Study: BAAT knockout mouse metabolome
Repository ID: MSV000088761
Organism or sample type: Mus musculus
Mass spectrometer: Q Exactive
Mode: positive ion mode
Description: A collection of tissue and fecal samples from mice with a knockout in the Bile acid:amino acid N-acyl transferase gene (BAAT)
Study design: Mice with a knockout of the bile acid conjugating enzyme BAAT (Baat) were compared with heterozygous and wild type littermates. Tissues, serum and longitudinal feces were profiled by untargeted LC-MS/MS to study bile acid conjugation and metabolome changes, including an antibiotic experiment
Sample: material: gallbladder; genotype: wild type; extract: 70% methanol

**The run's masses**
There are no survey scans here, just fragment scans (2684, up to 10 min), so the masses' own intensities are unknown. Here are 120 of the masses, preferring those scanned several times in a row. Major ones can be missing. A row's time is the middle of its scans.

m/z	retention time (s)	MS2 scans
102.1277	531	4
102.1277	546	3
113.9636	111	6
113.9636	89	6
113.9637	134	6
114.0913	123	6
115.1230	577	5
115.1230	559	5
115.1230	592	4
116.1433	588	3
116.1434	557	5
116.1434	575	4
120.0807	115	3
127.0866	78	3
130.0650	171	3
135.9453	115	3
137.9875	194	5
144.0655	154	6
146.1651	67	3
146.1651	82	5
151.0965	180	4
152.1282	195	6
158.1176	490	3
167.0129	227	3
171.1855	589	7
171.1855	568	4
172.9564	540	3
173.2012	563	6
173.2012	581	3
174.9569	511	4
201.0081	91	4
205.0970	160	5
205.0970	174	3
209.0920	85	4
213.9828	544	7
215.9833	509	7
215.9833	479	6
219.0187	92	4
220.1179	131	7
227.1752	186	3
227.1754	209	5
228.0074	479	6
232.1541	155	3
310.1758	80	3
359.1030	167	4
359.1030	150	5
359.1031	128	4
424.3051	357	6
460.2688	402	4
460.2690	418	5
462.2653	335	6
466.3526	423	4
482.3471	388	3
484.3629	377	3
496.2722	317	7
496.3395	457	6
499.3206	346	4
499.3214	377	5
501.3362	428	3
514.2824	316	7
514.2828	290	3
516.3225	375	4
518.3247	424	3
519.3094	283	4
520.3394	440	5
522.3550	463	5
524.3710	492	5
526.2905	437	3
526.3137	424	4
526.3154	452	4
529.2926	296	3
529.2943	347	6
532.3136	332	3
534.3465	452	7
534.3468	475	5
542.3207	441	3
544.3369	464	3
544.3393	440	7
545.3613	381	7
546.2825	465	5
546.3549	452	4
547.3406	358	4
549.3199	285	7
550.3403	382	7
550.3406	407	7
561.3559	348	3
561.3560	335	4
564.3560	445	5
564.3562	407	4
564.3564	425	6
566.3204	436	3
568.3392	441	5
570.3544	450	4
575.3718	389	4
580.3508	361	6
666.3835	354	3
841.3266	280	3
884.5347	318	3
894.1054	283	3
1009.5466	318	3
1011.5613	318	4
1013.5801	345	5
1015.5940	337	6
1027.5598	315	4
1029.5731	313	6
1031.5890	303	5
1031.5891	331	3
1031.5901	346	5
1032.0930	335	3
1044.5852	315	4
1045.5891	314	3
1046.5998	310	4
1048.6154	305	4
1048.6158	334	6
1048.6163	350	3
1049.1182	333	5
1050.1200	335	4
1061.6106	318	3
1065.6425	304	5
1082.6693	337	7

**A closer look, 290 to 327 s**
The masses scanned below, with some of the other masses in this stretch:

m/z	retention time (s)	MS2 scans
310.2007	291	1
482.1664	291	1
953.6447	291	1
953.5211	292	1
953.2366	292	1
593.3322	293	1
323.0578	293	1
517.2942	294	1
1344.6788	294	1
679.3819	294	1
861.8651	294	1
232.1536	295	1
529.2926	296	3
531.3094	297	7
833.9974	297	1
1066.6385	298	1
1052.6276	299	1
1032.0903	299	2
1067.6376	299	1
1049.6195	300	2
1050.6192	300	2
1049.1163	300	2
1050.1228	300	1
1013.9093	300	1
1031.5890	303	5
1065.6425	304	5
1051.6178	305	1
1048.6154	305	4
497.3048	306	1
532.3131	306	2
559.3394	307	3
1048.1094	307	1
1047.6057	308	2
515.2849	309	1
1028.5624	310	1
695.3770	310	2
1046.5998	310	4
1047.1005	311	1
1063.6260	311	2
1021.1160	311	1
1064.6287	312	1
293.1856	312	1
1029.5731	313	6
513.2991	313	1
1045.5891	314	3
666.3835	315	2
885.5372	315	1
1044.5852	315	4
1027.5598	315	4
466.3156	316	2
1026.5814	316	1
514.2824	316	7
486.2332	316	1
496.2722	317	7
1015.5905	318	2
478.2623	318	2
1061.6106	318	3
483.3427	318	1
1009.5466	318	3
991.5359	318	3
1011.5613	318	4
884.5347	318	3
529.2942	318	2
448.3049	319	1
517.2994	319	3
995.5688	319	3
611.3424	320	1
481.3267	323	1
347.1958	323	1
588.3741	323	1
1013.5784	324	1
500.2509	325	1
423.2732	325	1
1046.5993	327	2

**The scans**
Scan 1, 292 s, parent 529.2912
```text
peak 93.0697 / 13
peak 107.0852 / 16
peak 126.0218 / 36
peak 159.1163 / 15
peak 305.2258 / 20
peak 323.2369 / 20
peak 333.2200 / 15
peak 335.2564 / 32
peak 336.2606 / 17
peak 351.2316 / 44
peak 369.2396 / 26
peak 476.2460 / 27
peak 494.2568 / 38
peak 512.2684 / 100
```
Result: Ion C26H45N2O7S+, likely [M+NH4]+ of C26H41NO7S; structure open.
Peak assignments:
- 93.0697 C7H9+
- 107.0852 C8H11+
- 126.0218 C2H8NO3S+
- 159.1163 C12H15+
- 335.2564 C21H35O3+
- 369.2396 C19H33N2O5+
- 476.2460 C26H38NO5S+
- 494.2568 C26H40NO6S+
- 512.2684 C26H42NO7S+

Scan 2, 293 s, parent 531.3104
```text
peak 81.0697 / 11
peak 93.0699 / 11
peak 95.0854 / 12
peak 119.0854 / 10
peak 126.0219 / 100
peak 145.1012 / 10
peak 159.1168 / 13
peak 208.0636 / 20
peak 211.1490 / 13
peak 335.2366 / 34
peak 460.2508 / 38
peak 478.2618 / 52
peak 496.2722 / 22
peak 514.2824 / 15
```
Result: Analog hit: Taurocholic acid | CC(CCC(O)=NCCS(=O)(=O)O)C1CCC2C3C(O)CC4CC(O)CCC4(C)C3CC(O)C12C | [M+NH4]+ | delta -2.0157 | -H2. So [M+NH4]+ of C26H43NO7S. Suggests two fewer hydrogens (one more ring or double bond). The scaffold is a hypothesis.
Peak assignments:
- 81.0697 C6H9+
- 93.0699 C7H9+
- 95.0854 C7H11+
- 119.0854 C9H11+
- 126.0219 C2H8NO3S+
- 145.1012 C11H13+
- 159.1168 C12H15+
- 208.0636 C7H14NO4S+
- 460.2508 C26H38NO4S+
- 478.2618 C26H40NO5S+
- 496.2722 C26H42NO6S+

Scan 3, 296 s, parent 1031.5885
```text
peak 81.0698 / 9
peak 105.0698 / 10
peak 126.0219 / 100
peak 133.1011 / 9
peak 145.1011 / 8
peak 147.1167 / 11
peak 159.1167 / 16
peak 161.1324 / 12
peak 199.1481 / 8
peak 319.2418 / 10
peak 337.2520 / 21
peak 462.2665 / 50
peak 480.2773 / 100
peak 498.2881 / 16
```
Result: Ion formula C52H91N2O14S2+; adduct and structure open.
Peak assignments:
- 81.0698 C6H9+
- 105.0698 C8H9+
- 126.0219 C2H8NO3S+
- 133.1011 C10H13+
- 145.1011 C11H13+
- 147.1167 C11H15+
- 159.1167 C12H15+
- 161.1324 C12H17+
- 199.1481 C15H19+
- 462.2665 C26H40NO4S+
- 480.2773 C26H42NO5S+
- 498.2881 C26H44NO6S+

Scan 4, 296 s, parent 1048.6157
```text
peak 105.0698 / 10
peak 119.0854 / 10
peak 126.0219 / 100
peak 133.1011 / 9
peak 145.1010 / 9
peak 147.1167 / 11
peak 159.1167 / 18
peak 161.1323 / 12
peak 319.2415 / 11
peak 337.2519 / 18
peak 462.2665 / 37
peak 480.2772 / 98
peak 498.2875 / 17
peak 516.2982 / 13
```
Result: Ion formula C52H94N3O14S2+; adduct and structure open. Another ion of the same compound would help confirm this.
Peak assignments:
- 105.0698 C8H9+
- 119.0854 C9H11+
- 126.0219 C2H8NO3S+
- 133.1011 C10H13+
- 145.1010 C11H13+
- 147.1167 C11H15+
- 159.1167 C12H15+
- 161.1323 C12H17+
- 480.2772 C26H42NO5S+

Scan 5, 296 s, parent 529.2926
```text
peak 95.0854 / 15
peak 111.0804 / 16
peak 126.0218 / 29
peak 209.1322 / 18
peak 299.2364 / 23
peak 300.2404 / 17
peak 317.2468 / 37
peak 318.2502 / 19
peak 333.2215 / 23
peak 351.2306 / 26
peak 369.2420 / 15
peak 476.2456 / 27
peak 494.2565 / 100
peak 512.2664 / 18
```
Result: Ion C26H45N2O7S+, likely [M+NH4]+ of C26H41NO7S; structure open.
Peak assignments:
- 95.0854 C7H11+
- 111.0804 C7H11O+
- 126.0218 C2H8NO3S+
- 299.2364 C21H31O+
- 317.2468 C21H33O2+
- 476.2456 C26H38NO5S+
- 494.2565 C26H40NO6S+
- 512.2664 C26H42NO7S+

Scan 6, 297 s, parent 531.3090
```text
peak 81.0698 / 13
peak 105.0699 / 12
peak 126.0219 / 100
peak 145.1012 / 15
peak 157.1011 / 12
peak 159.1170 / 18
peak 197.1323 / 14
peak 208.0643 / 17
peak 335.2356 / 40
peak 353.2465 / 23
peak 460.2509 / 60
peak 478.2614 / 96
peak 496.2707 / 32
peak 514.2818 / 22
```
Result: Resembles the [M+NH4]+ spectrum of a known compound (CC(CCC(=O)O)C1CCC2C3C(O)CC4CC(NCCS(=O)(=O)O)CCC4(C)C3CC(O)C12C, m/z 533.3255); the precursor differs by -H2. That gives C26H43NO7S ([M+NH4]+). Probably two fewer hydrogens (one more ring or double bond); the site is not known. The link is tentative.
Peak assignments:
- 81.0698 C6H9+
- 105.0699 C8H9+
- 126.0219 C2H8NO3S+
- 145.1012 C11H13+
- 157.1011 C12H13+
- 159.1170 C12H15+
- 197.1323 C15H17+
- 460.2509 C26H38NO4S+
- 478.2614 C26H40NO5S+
- 496.2707 C26H42NO6S+
- 514.2818 C26H44NO7S+

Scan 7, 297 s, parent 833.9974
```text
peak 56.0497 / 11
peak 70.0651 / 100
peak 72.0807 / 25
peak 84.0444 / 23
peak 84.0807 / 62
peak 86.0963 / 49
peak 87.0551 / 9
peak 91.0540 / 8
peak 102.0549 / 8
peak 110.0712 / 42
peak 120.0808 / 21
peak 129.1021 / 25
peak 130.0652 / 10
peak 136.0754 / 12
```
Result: Small ions: 136.0754 C8H10NO+, 130.0652 C9H8N+, 129.1021 C6H13N2O+, 120.0808 C8H10N+, 110.0712 C5H8N3+, 102.0549 C4H8NO2+, 91.0540 C7H7+, 87.0551 C3H7N2O+, 86.0963 C5H12N+, 84.0807 C5H10N+, 84.0444 C4H6NO+, 72.0807 C4H10N+, 70.0651 C4H8N+, 56.0497 C3H6N+. Possible markers: 120.0808 (phenylalanine immonium), 110.0712 (histidine immonium), 86.0963 (leucine or isoleucine immonium).

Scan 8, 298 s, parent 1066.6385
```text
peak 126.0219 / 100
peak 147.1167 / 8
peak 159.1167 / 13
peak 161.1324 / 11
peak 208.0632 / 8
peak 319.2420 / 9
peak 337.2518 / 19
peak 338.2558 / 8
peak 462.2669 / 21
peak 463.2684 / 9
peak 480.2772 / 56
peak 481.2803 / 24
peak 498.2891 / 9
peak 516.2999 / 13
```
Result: Ion C58H84N9O10+, likely [2M+NH4]+ of C29H40N4O5; structure open. Another ion of the same compound would help confirm this.
Peak assignments:
- 147.1167 C11H15+
- 159.1167 C12H15+
- 161.1324 C12H17+
- 319.2420 C24H31+
- 337.2518 C24H33O+
- 462.2669 C18H36N7O7+

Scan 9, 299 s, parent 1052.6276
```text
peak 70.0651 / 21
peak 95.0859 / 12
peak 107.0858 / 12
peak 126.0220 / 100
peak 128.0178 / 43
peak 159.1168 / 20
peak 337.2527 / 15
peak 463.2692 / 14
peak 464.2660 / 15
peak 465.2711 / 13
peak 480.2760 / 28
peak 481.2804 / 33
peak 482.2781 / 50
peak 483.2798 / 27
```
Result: Small ions: 159.1168 C12H15+, 107.0858 C8H11+, 95.0859 C7H11+, 70.0651 C4H8N+. Possible markers: 70.0651 (proline immonium).

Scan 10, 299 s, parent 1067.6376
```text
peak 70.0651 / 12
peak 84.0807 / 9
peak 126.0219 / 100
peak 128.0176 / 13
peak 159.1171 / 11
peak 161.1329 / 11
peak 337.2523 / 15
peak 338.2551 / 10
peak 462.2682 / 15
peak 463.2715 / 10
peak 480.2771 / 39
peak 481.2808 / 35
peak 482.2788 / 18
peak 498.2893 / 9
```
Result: Small ions: 161.1329 C12H17+, 159.1171 C12H15+, 84.0807 C5H10N+, 70.0651 C4H8N+.

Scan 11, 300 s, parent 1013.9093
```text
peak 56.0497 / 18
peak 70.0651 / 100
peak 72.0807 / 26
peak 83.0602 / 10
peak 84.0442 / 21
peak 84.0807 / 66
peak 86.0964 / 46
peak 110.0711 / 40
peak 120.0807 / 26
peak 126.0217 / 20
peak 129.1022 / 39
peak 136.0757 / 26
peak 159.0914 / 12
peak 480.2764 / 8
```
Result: Small ions: 159.0914 C10H11N2+, 136.0757 C8H10NO+, 129.1022 C6H13N2O+, 120.0807 C8H10N+, 110.0711 C5H8N3+, 86.0964 C5H12N+, 84.0807 C5H10N+, 84.0442 C4H6NO+, 83.0602 C4H7N2+, 72.0807 C4H10N+, 70.0651 C4H8N+, 56.0497 C3H6N+. Possible markers: 136.0757 (tyrosine immonium), 120.0807 (phenylalanine immonium), 110.0711 (histidine immonium).

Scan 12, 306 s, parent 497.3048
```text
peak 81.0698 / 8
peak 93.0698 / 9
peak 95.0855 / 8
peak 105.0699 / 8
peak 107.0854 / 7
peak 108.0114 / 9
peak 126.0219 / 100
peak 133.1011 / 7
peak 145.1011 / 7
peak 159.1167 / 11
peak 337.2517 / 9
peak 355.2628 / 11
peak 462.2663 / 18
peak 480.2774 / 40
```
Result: Ion formula C26H45N2O5S+; adduct and structure open.
Peak assignments:
- 81.0698 C6H9+
- 93.0698 C7H9+
- 95.0855 C7H11+
- 105.0699 C8H9+
- 107.0854 C8H11+
- 108.0114 C2H6NO2S+
- 126.0219 C2H8NO3S+
- 133.1011 C10H13+
- 145.1011 C11H13+
- 159.1167 C12H15+
- 355.2628 C24H35O2+
- 462.2663 C26H40NO4S+
- 480.2774 C26H42NO5S+
Chance of each structure for C26H41NO5S [M+NH4]+:
- CC(CCC(=O)NCCS(=O)(=O)O)C1CCC2C3C=CC4CC(=O)CCC4(C)C3CCC12C (in silico): 10%
- CC(CCC(=O)NCCS(=O)(=O)O)C1CCC2C3C(=O)CC4CC=CCC4(C)C3CCC12C (in silico): 4%
- other: 86%

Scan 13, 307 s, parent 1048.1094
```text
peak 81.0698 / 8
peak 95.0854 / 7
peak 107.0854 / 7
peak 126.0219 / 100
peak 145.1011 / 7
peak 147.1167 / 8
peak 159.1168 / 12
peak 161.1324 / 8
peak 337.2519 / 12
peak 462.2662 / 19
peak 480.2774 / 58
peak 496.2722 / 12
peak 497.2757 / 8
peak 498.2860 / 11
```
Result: Small ions: 161.1324 C12H17+, 159.1168 C12H15+, 147.1167 C11H15+, 145.1011 C11H13+, 107.0854 C8H11+, 95.0854 C7H11+, 81.0698 C6H9+.

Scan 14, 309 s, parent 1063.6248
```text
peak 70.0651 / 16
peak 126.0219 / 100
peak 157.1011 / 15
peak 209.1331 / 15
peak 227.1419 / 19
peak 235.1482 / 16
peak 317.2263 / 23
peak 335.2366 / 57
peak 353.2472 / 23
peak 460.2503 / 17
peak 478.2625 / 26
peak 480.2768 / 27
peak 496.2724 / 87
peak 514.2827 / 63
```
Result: Small ions: 157.1011 C12H13+, 70.0651 C4H8N+. Possible markers: 70.0651 (proline immonium).

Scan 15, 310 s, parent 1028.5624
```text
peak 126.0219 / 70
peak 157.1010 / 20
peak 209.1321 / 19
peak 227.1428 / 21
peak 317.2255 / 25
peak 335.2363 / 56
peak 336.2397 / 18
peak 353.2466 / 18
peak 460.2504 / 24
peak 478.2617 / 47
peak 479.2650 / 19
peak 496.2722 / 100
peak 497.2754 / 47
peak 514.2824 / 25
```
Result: Ion formula C52H87N2O14S2+; adduct and structure open. What was isolated is the M+1 isotope of that ion.

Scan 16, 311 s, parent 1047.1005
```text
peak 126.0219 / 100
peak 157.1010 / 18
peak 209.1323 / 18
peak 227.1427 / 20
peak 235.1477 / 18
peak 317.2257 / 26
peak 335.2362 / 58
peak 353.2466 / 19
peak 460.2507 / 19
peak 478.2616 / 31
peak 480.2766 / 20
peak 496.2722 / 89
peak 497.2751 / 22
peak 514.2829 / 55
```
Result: Small ions: 157.1010 C12H13+.

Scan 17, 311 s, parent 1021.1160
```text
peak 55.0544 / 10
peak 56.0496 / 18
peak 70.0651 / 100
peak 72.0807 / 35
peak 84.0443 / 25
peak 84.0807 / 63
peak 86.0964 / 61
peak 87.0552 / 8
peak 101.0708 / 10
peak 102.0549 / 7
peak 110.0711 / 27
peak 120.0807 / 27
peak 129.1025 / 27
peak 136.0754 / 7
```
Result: Small ions: 136.0754 C8H10NO+, 129.1025 C6H13N2O+, 120.0807 C8H10N+, 110.0711 C5H8N3+, 102.0549 C4H8NO2+, 101.0708 C4H9N2O+, 87.0552 C3H7N2O+, 86.0964 C5H12N+, 84.0807 C5H10N+, 84.0443 C4H6NO+, 72.0807 C4H10N+, 70.0651 C4H8N+, 56.0496 C3H6N+, 55.0544 C4H7+. Possible markers: 120.0807 (phenylalanine immonium), 110.0711 (histidine immonium), 86.0964 (leucine or isoleucine immonium).

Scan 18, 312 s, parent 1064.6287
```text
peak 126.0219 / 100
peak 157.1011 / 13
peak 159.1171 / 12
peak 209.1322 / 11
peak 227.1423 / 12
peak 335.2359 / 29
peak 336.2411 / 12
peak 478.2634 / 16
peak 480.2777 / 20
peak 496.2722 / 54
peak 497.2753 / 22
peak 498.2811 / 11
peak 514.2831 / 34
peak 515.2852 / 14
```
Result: Small ions: 159.1171 C12H15+, 157.1011 C12H13+.

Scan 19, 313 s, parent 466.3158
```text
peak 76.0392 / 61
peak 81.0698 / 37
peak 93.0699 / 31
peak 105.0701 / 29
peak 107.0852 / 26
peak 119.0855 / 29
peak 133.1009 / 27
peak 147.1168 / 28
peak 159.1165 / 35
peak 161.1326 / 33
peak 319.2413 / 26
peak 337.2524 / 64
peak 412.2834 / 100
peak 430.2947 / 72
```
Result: [M+H]+, C26H43NO6, CC(CCC(=O)NCC(=O)O)C1CCC2C3C(O)CC4CC(O)CCC4(C)C3CC(O)C12C, glycocholic acid [level 2] Ambiguous: glycohyocholic acid (CC(CCC(=O)NCC(=O)O)C1CCC2C3C(O)C(O)C4CC(O)CCC4(C)C3CCC12C) fits too.
Peak assignments:
- 76.0392 C2H6NO2+
- 81.0698 C6H9+
- 93.0699 C7H9+
- 105.0701 C8H9+
- 107.0852 C8H11+
- 119.0855 C9H11+
- 133.1009 C10H13+
- 147.1168 C11H15+
- 159.1165 C12H15+
- 161.1326 C12H17+
- 319.2413 C24H31+
- 337.2524 C24H33O+
- 412.2834 C26H38NO3+
- 430.2947 C26H40NO4+

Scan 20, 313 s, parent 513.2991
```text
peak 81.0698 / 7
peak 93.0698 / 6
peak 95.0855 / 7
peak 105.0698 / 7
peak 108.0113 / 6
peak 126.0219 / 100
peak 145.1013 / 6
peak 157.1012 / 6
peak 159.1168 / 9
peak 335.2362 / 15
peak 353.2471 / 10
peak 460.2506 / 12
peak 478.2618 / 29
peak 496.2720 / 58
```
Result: Ion formula C26H45N2O6S+; adduct and structure open.
Peak assignments:
- 81.0698 C6H9+
- 93.0698 C7H9+
- 95.0855 C7H11+
- 105.0698 C8H9+
- 108.0113 C2H6NO2S+
- 126.0219 C2H8NO3S+
- 145.1013 C11H13+
- 157.1012 C12H13+
- 159.1168 C12H15+
- 460.2506 C26H38NO4S+
- 478.2618 C26H40NO5S+
- 496.2720 C26H42NO6S+

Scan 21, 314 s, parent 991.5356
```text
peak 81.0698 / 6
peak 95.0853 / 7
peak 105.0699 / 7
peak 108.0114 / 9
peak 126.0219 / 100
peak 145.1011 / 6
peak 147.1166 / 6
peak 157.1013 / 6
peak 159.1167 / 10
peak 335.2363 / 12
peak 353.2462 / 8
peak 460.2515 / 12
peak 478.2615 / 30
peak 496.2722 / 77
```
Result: Tentative composition C52H83N2O12S2+.
Peak assignments:
- 81.0698 C6H9+
- 95.0853 C7H11+
- 105.0699 C8H9+
- 108.0114 C2H6NO2S+
- 126.0219 C2H8NO3S+
- 145.1011 C11H13+
- 147.1166 C11H15+
- 157.1013 C12H13+
- 159.1167 C12H15+
- 460.2515 C26H38NO4S+
- 478.2615 C26H40NO5S+
- 496.2722 C26H42NO6S+

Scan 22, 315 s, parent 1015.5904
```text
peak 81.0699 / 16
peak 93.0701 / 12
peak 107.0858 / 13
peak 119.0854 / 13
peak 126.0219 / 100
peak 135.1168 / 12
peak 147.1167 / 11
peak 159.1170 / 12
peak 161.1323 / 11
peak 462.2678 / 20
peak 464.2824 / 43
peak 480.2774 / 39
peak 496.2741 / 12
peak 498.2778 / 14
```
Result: Small ions: 161.1323 C12H17+, 159.1170 C12H15+, 147.1167 C11H15+, 135.1168 C10H15+, 119.0854 C9H11+, 107.0858 C8H11+, 93.0701 C7H9+, 81.0699 C6H9+.

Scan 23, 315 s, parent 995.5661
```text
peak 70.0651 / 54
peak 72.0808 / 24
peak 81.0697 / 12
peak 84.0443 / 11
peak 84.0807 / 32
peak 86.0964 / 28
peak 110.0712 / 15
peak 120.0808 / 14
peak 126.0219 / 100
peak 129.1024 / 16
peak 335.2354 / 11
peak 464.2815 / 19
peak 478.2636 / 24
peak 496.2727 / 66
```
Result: Small ions: 129.1024 C6H13N2O+, 120.0808 C8H10N+, 110.0712 C5H8N3+, 86.0964 C5H12N+, 84.0807 C5H10N+, 84.0443 C4H6NO+, 81.0697 C6H9+, 72.0808 C4H10N+, 70.0651 C4H8N+. Possible markers: 110.0712 (histidine immonium), 86.0964 (leucine or isoleucine immonium), 84.0807 (lysine or pipecolate immonium).

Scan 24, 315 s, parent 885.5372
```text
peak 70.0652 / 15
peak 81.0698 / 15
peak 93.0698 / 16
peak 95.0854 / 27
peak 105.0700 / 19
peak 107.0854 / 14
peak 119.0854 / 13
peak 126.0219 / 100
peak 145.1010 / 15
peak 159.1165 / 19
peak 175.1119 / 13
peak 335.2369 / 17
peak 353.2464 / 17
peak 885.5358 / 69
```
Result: Small ions: 159.1165 C12H15+, 145.1010 C11H13+, 119.0854 C9H11+, 107.0854 C8H11+, 105.0700 C8H9+, 95.0854 C7H11+, 93.0698 C7H9+, 81.0698 C6H9+, 70.0652 C4H8N+. Possible markers: 70.0652 (proline immonium).

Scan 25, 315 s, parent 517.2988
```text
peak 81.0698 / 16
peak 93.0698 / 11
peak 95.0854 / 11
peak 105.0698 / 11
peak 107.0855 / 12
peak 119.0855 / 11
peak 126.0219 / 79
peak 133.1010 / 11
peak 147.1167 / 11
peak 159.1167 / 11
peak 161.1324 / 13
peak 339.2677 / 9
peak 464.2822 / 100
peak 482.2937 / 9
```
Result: Small ions: 161.1324 C12H17+, 159.1167 C12H15+, 147.1167 C11H15+, 133.1010 C10H13+, 119.0855 C9H11+, 107.0855 C8H11+, 105.0698 C8H9+, 95.0854 C7H11+, 93.0698 C7H9+, 81.0698 C6H9+.

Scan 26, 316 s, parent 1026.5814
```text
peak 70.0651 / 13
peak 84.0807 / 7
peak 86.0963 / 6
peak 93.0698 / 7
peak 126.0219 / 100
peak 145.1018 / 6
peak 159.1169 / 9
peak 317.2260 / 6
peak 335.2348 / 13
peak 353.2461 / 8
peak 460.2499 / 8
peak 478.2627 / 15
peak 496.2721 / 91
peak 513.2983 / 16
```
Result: Small ions: 159.1169 C12H15+, 93.0698 C7H9+, 86.0963 C5H12N+, 84.0807 C5H10N+, 70.0651 C4H8N+.

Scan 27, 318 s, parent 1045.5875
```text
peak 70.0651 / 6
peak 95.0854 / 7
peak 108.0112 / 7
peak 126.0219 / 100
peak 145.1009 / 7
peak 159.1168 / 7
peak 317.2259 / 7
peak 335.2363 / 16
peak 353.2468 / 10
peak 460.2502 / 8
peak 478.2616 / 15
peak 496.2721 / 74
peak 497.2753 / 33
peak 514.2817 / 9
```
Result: Ion C54H90N2NaO12S2+, likely [2M+Na]+ of C27H45NO6S; structure open. Another ion of the same compound would help confirm this.
Peak assignments:
- 70.0651 C4H8N+
- 95.0854 C7H11+
- 108.0112 C2H6NO2S+
- 126.0219 C2H8NO3S+
- 145.1009 C11H13+
- 159.1168 C12H15+

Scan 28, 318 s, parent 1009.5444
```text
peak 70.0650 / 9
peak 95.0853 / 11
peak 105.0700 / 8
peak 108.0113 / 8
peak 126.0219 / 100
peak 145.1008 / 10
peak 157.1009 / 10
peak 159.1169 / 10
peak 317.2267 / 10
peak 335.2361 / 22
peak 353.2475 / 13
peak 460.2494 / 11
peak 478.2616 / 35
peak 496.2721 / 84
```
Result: Tentative composition C52H85N2O13S2+. Another ion of the same compound would help confirm this.
Peak assignments:
- 70.0650 C4H8N+
- 95.0853 C7H11+
- 105.0700 C8H9+
- 108.0113 C2H6NO2S+
- 126.0219 C2H8NO3S+
- 145.1008 C11H13+
- 157.1009 C12H13+
- 159.1169 C12H15+
- 478.2616 C26H40NO5S+
- 496.2721 C26H42NO6S+

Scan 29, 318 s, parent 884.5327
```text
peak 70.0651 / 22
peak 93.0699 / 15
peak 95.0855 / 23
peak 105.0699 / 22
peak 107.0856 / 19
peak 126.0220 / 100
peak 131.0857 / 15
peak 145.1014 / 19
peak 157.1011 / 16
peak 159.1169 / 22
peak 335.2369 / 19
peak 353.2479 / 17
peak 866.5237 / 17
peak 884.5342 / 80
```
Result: Tentative composition C42H82N3O12S2+. Another ion of the same compound would help confirm this.
Peak assignments:
- 70.0651 C4H8N+
- 93.0699 C7H9+
- 95.0855 C7H11+
- 105.0699 C8H9+
- 107.0856 C8H11+
- 126.0220 C2H8NO3S+
- 131.0857 C10H11+
- 145.1014 C11H13+
- 157.1011 C12H13+
- 159.1169 C12H15+
- 866.5237 C42H80N3O11S2+
- 884.5342 precursor

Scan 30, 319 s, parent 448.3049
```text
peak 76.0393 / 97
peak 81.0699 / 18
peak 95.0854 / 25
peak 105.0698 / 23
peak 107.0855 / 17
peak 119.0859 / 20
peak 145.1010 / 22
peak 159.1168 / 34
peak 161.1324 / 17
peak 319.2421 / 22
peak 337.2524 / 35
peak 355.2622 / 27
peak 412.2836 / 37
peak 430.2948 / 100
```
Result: Comes out with scan 19, and together they fit one molecule, C26H43NO6, as [M+H]+ there and [M+H-H2O]+ here. So this ion is probably C26H42NO5+.
Peak assignments:
- 76.0393 C2H6NO2+
- 81.0699 C6H9+
- 95.0854 C7H11+
- 105.0698 C8H9+
- 107.0855 C8H11+
- 119.0859 C9H11+
- 145.1010 C11H13+
- 159.1168 C12H15+
- 161.1324 C12H17+
- 319.2421 C24H31+
- 337.2524 C24H33O+
- 355.2622 C24H35O2+
- 412.2836 C26H38NO3+
- 430.2948 C26H40NO4+

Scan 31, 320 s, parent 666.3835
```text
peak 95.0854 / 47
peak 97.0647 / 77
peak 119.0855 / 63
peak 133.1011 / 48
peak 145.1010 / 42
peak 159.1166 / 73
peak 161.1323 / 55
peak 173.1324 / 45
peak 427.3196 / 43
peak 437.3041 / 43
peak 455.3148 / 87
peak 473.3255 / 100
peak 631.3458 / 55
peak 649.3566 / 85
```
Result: Ion C35H56NO11+, likely [M+NH4]+ of C35H52O11; structure open.
Peak assignments:
- 95.0854 C7H11+
- 97.0647 C6H9O+
- 119.0855 C9H11+
- 133.1011 C10H13+
- 145.1010 C11H13+
- 159.1166 C12H15+
- 161.1323 C12H17+
- 173.1324 C13H17+
- 427.3196 C28H43O3+
- 437.3041 C29H41O3+
- 455.3148 C29H43O4+
- 473.3255 C29H45O5+
- 631.3458 C35H51O10+
- 649.3566 C35H53O11+

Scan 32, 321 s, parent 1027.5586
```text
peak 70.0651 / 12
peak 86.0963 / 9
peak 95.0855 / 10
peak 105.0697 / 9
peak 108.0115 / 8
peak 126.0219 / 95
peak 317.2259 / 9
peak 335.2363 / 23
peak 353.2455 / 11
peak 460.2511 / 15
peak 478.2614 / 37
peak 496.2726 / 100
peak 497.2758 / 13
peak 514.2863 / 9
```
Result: Ion formula C52H87N2O14S2+; adduct and structure open.
Peak assignments:
- 70.0651 C4H8N+
- 86.0963 C5H12N+
- 95.0855 C7H11+
- 105.0697 C8H9+
- 108.0115 C2H6NO2S+
- 126.0219 C2H8NO3S+
- 353.2455 C16H37N2O4S+
- 460.2511 C26H38NO4S+
- 478.2614 C26H40NO5S+

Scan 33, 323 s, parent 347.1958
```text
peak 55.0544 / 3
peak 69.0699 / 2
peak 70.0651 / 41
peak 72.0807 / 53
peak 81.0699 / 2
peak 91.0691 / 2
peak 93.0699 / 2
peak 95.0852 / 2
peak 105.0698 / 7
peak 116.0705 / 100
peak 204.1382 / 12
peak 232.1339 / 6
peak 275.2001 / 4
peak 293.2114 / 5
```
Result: Ion C19H27N2O4+, likely [M+H]+ of C19H26N2O4; structure open.
Peak assignments:
- 70.0651 C4H8N+
- 72.0807 C4H10N+
- 105.0698 C8H9+
- 116.0705 C5H10NO2+
- 204.1382 C13H18NO+
- 232.1339 C14H18NO2+
Chance of each structure for C19H26N2O4 [M+H]+:
- CC(C)C(NC(=O)CCc1ccccc1)C(=O)N1CCCC1C(=O)O: 46%
- other: 54%

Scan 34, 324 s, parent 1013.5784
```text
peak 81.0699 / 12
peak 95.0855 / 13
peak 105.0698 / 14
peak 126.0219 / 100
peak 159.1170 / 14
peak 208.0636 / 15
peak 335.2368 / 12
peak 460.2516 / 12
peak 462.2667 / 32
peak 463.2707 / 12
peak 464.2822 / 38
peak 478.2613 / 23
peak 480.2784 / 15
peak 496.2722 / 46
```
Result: Ion formula C52H89N2O13S2+; adduct and structure open. Another ion of the same compound would help confirm this.
Peak assignments:
- 81.0699 C6H9+
- 95.0855 C7H11+
- 105.0698 C8H9+
- 126.0219 C2H8NO3S+
- 159.1170 C12H15+
- 208.0636 C7H14NO4S+
- 460.2516 C26H38NO4S+
- 462.2667 C26H40NO4S+
- 464.2822 C26H42NO4S+
- 496.2722 C26H42NO6S+

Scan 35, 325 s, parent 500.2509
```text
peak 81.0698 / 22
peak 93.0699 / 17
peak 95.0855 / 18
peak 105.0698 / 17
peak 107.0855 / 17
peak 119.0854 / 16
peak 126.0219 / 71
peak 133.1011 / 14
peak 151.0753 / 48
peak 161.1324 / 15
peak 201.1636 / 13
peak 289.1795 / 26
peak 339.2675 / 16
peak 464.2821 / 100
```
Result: Ion C24H38NO10+, likely [M+NH4]+ of C24H34O10; structure open. A better scan would help confirm this.
Peak assignments:
- 81.0698 C6H9+
- 93.0699 C7H9+
- 95.0855 C7H11+
- 105.0698 C8H9+
- 107.0855 C8H11+
- 119.0854 C9H11+
- 133.1011 C10H13+
- 151.0753 C9H11O2+
- 161.1324 C12H17+
- 201.1636 C15H21+
- 289.1795 C18H25O3+

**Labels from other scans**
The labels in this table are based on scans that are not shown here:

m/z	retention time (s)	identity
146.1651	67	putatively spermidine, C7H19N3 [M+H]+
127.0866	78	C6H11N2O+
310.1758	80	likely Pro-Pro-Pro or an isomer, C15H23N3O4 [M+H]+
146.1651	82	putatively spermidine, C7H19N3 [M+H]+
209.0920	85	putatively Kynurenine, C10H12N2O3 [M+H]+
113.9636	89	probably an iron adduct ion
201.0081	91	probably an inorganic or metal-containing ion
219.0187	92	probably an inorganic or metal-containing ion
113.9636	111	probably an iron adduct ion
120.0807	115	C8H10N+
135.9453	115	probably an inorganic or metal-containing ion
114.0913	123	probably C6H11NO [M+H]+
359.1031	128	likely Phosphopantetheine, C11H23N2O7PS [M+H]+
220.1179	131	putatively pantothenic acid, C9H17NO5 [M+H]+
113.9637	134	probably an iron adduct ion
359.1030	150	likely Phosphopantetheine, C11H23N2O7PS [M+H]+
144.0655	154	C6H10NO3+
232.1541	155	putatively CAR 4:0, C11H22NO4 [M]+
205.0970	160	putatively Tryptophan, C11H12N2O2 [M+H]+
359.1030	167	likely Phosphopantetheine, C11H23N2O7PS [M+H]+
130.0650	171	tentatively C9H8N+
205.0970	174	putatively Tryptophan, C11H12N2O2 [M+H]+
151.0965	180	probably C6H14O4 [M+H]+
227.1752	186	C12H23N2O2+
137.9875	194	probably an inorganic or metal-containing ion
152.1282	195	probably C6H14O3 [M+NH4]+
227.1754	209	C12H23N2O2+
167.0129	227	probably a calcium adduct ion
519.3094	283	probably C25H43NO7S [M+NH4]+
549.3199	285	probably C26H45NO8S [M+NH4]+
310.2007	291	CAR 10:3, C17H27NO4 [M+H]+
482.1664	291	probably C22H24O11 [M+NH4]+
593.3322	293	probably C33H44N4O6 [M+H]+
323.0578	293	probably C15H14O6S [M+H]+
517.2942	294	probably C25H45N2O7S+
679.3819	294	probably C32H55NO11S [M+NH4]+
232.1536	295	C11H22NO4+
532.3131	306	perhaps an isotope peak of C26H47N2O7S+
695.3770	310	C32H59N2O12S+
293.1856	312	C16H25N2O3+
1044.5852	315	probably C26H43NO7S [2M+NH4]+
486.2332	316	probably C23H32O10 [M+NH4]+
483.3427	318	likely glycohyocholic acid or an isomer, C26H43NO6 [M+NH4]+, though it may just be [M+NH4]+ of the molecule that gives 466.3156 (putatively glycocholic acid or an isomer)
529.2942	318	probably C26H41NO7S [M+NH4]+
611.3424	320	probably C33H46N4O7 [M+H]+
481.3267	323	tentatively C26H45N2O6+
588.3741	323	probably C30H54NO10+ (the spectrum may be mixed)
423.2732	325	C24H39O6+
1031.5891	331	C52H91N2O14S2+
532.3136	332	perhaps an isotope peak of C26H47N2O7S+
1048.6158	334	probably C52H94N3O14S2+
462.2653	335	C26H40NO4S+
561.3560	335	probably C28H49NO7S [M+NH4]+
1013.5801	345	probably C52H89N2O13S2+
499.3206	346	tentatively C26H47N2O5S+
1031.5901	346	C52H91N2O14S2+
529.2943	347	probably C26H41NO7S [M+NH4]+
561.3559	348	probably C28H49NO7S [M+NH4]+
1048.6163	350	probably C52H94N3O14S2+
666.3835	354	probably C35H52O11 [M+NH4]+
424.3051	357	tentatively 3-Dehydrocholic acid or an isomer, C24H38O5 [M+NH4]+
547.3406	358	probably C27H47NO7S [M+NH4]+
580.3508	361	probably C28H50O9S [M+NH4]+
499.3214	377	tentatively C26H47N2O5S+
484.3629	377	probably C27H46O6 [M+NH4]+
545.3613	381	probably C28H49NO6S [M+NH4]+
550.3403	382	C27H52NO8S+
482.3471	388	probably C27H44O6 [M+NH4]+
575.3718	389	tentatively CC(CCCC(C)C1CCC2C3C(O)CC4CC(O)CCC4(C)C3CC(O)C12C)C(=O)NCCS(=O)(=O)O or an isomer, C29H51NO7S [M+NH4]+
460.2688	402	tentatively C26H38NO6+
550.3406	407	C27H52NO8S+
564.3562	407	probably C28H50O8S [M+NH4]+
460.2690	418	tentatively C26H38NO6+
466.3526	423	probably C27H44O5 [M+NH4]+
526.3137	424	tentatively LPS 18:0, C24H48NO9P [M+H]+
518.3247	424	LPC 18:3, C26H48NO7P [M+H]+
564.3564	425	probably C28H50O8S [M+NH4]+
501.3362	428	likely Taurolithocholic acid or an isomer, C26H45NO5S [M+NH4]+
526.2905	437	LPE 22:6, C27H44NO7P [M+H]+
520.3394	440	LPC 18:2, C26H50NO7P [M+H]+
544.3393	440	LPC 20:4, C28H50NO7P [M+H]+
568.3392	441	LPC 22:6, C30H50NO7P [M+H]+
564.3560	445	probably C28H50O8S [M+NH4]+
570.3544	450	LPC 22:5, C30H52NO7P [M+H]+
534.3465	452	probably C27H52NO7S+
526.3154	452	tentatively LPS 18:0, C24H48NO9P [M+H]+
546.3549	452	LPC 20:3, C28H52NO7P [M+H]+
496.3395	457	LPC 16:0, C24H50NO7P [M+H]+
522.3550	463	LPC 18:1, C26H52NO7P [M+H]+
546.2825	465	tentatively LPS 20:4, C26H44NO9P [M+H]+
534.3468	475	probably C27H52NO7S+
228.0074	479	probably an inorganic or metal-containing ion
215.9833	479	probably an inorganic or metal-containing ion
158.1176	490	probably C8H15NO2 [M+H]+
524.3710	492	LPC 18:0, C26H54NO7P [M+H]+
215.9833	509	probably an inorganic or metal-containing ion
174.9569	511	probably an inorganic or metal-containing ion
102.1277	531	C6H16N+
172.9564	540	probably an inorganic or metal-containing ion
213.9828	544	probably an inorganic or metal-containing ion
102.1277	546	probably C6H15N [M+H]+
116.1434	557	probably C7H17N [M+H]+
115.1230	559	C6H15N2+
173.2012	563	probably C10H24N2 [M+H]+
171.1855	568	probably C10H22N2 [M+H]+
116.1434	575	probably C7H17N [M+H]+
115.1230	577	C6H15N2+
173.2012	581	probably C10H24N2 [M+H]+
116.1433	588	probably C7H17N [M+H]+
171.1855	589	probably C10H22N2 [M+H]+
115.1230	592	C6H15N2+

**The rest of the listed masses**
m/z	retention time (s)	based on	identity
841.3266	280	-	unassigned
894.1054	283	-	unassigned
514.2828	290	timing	probably [M+H-H2O]+ of the molecule that gives 549.3199 (C26H45NO8S)
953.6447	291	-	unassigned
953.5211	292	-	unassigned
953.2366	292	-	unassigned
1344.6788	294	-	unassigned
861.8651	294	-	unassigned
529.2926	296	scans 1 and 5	probably C26H41NO7S [M+NH4]+
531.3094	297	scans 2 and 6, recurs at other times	probably C26H43NO7S [M+NH4]+ (perhaps background, or a peak's tail)
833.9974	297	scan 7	unassigned
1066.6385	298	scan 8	probably C29H40N4O5 [2M+NH4]+
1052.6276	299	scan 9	unassigned
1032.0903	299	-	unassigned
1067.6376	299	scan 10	unassigned
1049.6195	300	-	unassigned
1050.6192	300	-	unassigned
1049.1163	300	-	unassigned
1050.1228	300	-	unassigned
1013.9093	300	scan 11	unassigned
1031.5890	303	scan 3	C52H91N2O14S2+
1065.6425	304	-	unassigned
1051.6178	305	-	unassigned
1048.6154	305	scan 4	probably C52H94N3O14S2+
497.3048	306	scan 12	C26H45N2O5S+
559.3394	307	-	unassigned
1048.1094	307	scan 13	unassigned
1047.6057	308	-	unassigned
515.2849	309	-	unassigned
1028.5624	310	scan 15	perhaps an isotope peak of C52H87N2O14S2+
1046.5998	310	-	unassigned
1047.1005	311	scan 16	unassigned
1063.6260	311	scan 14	unassigned
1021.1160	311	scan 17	unassigned
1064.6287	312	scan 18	unassigned
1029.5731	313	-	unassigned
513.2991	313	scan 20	C26H45N2O6S+
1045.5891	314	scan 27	probably C27H45NO6S [2M+Na]+
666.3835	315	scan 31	probably C35H52O11 [M+NH4]+
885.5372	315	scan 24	unassigned
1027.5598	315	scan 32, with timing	probably [2M+H]+ of the molecule that gives 1044.5852 (C26H43NO7S)
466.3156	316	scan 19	putatively glycocholic acid or an isomer, C26H43NO6 [M+H]+
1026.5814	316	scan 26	unassigned
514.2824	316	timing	probably [M+H]+ of the molecule that gives 1044.5852 (C26H43NO7S)
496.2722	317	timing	probably [M+H-H2O]+ of the molecule that gives 1044.5852 (C26H43NO7S)
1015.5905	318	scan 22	unassigned
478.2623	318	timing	probably [M+H-2H2O]+ of the molecule that gives 1044.5852 (C26H43NO7S)
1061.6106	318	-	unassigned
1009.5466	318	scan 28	tentatively C52H85N2O13S2+
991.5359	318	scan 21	tentatively C52H83N2O12S2+
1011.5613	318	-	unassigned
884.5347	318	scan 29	tentatively C42H82N3O12S2+
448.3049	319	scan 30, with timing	probably [M+H-H2O]+ of the molecule that gives 466.3156 (putatively glycocholic acid or an isomer)
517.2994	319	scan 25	unassigned
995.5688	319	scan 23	unassigned
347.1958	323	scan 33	probably C19H26N2O4 [M+H]+
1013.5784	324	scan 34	probably C52H89N2O13S2+
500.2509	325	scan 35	probably C24H34O10 [M+NH4]+
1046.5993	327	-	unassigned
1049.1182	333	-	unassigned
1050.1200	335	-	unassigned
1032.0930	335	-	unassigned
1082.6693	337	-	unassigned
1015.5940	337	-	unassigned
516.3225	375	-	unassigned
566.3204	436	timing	probably [M+Na]+ of the molecule that gives 544.3393 (LPC 20:4)
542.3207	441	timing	probably [M+Na]+ of the molecule that gives 520.3394 (LPC 18:2)
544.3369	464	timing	probably [M+Na]+ of the molecule that gives 522.3550 (LPC 18:1)

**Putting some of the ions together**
- At 285 s, 2 masses probably come from one molecule, C26H45NO8S: 549.3199 [M+NH4]+ and 514.2828 [M+H-H2O]+.
- At 315 s, 5 masses probably come from one molecule, C26H43NO7S: 1044.5852 [2M+NH4]+, 514.2824 [M+H]+, 496.2722 [M+H-H2O]+, 478.2623 [M+H-2H2O]+ and 1027.5598 [2M+H]+.
- At 316 s, 2 masses probably come from one molecule, putatively glycocholic acid or an isomer (C26H43NO6): 466.3156 [M+H]+ and 448.3049 [M+H-H2O]+.
- At 440 s, 2 masses probably come from one molecule, LPC 18:2 (C26H50NO7P): 520.3394 [M+H]+ and 542.3207 [M+Na]+.
- At 440 s, 2 masses probably come from one molecule, LPC 20:4 (C28H50NO7P): 544.3393 [M+H]+ and 566.3204 [M+Na]+.
- At 463 s, 2 masses probably come from one molecule, LPC 18:1 (C26H52NO7P): 522.3550 [M+H]+ and 544.3369 [M+Na]+.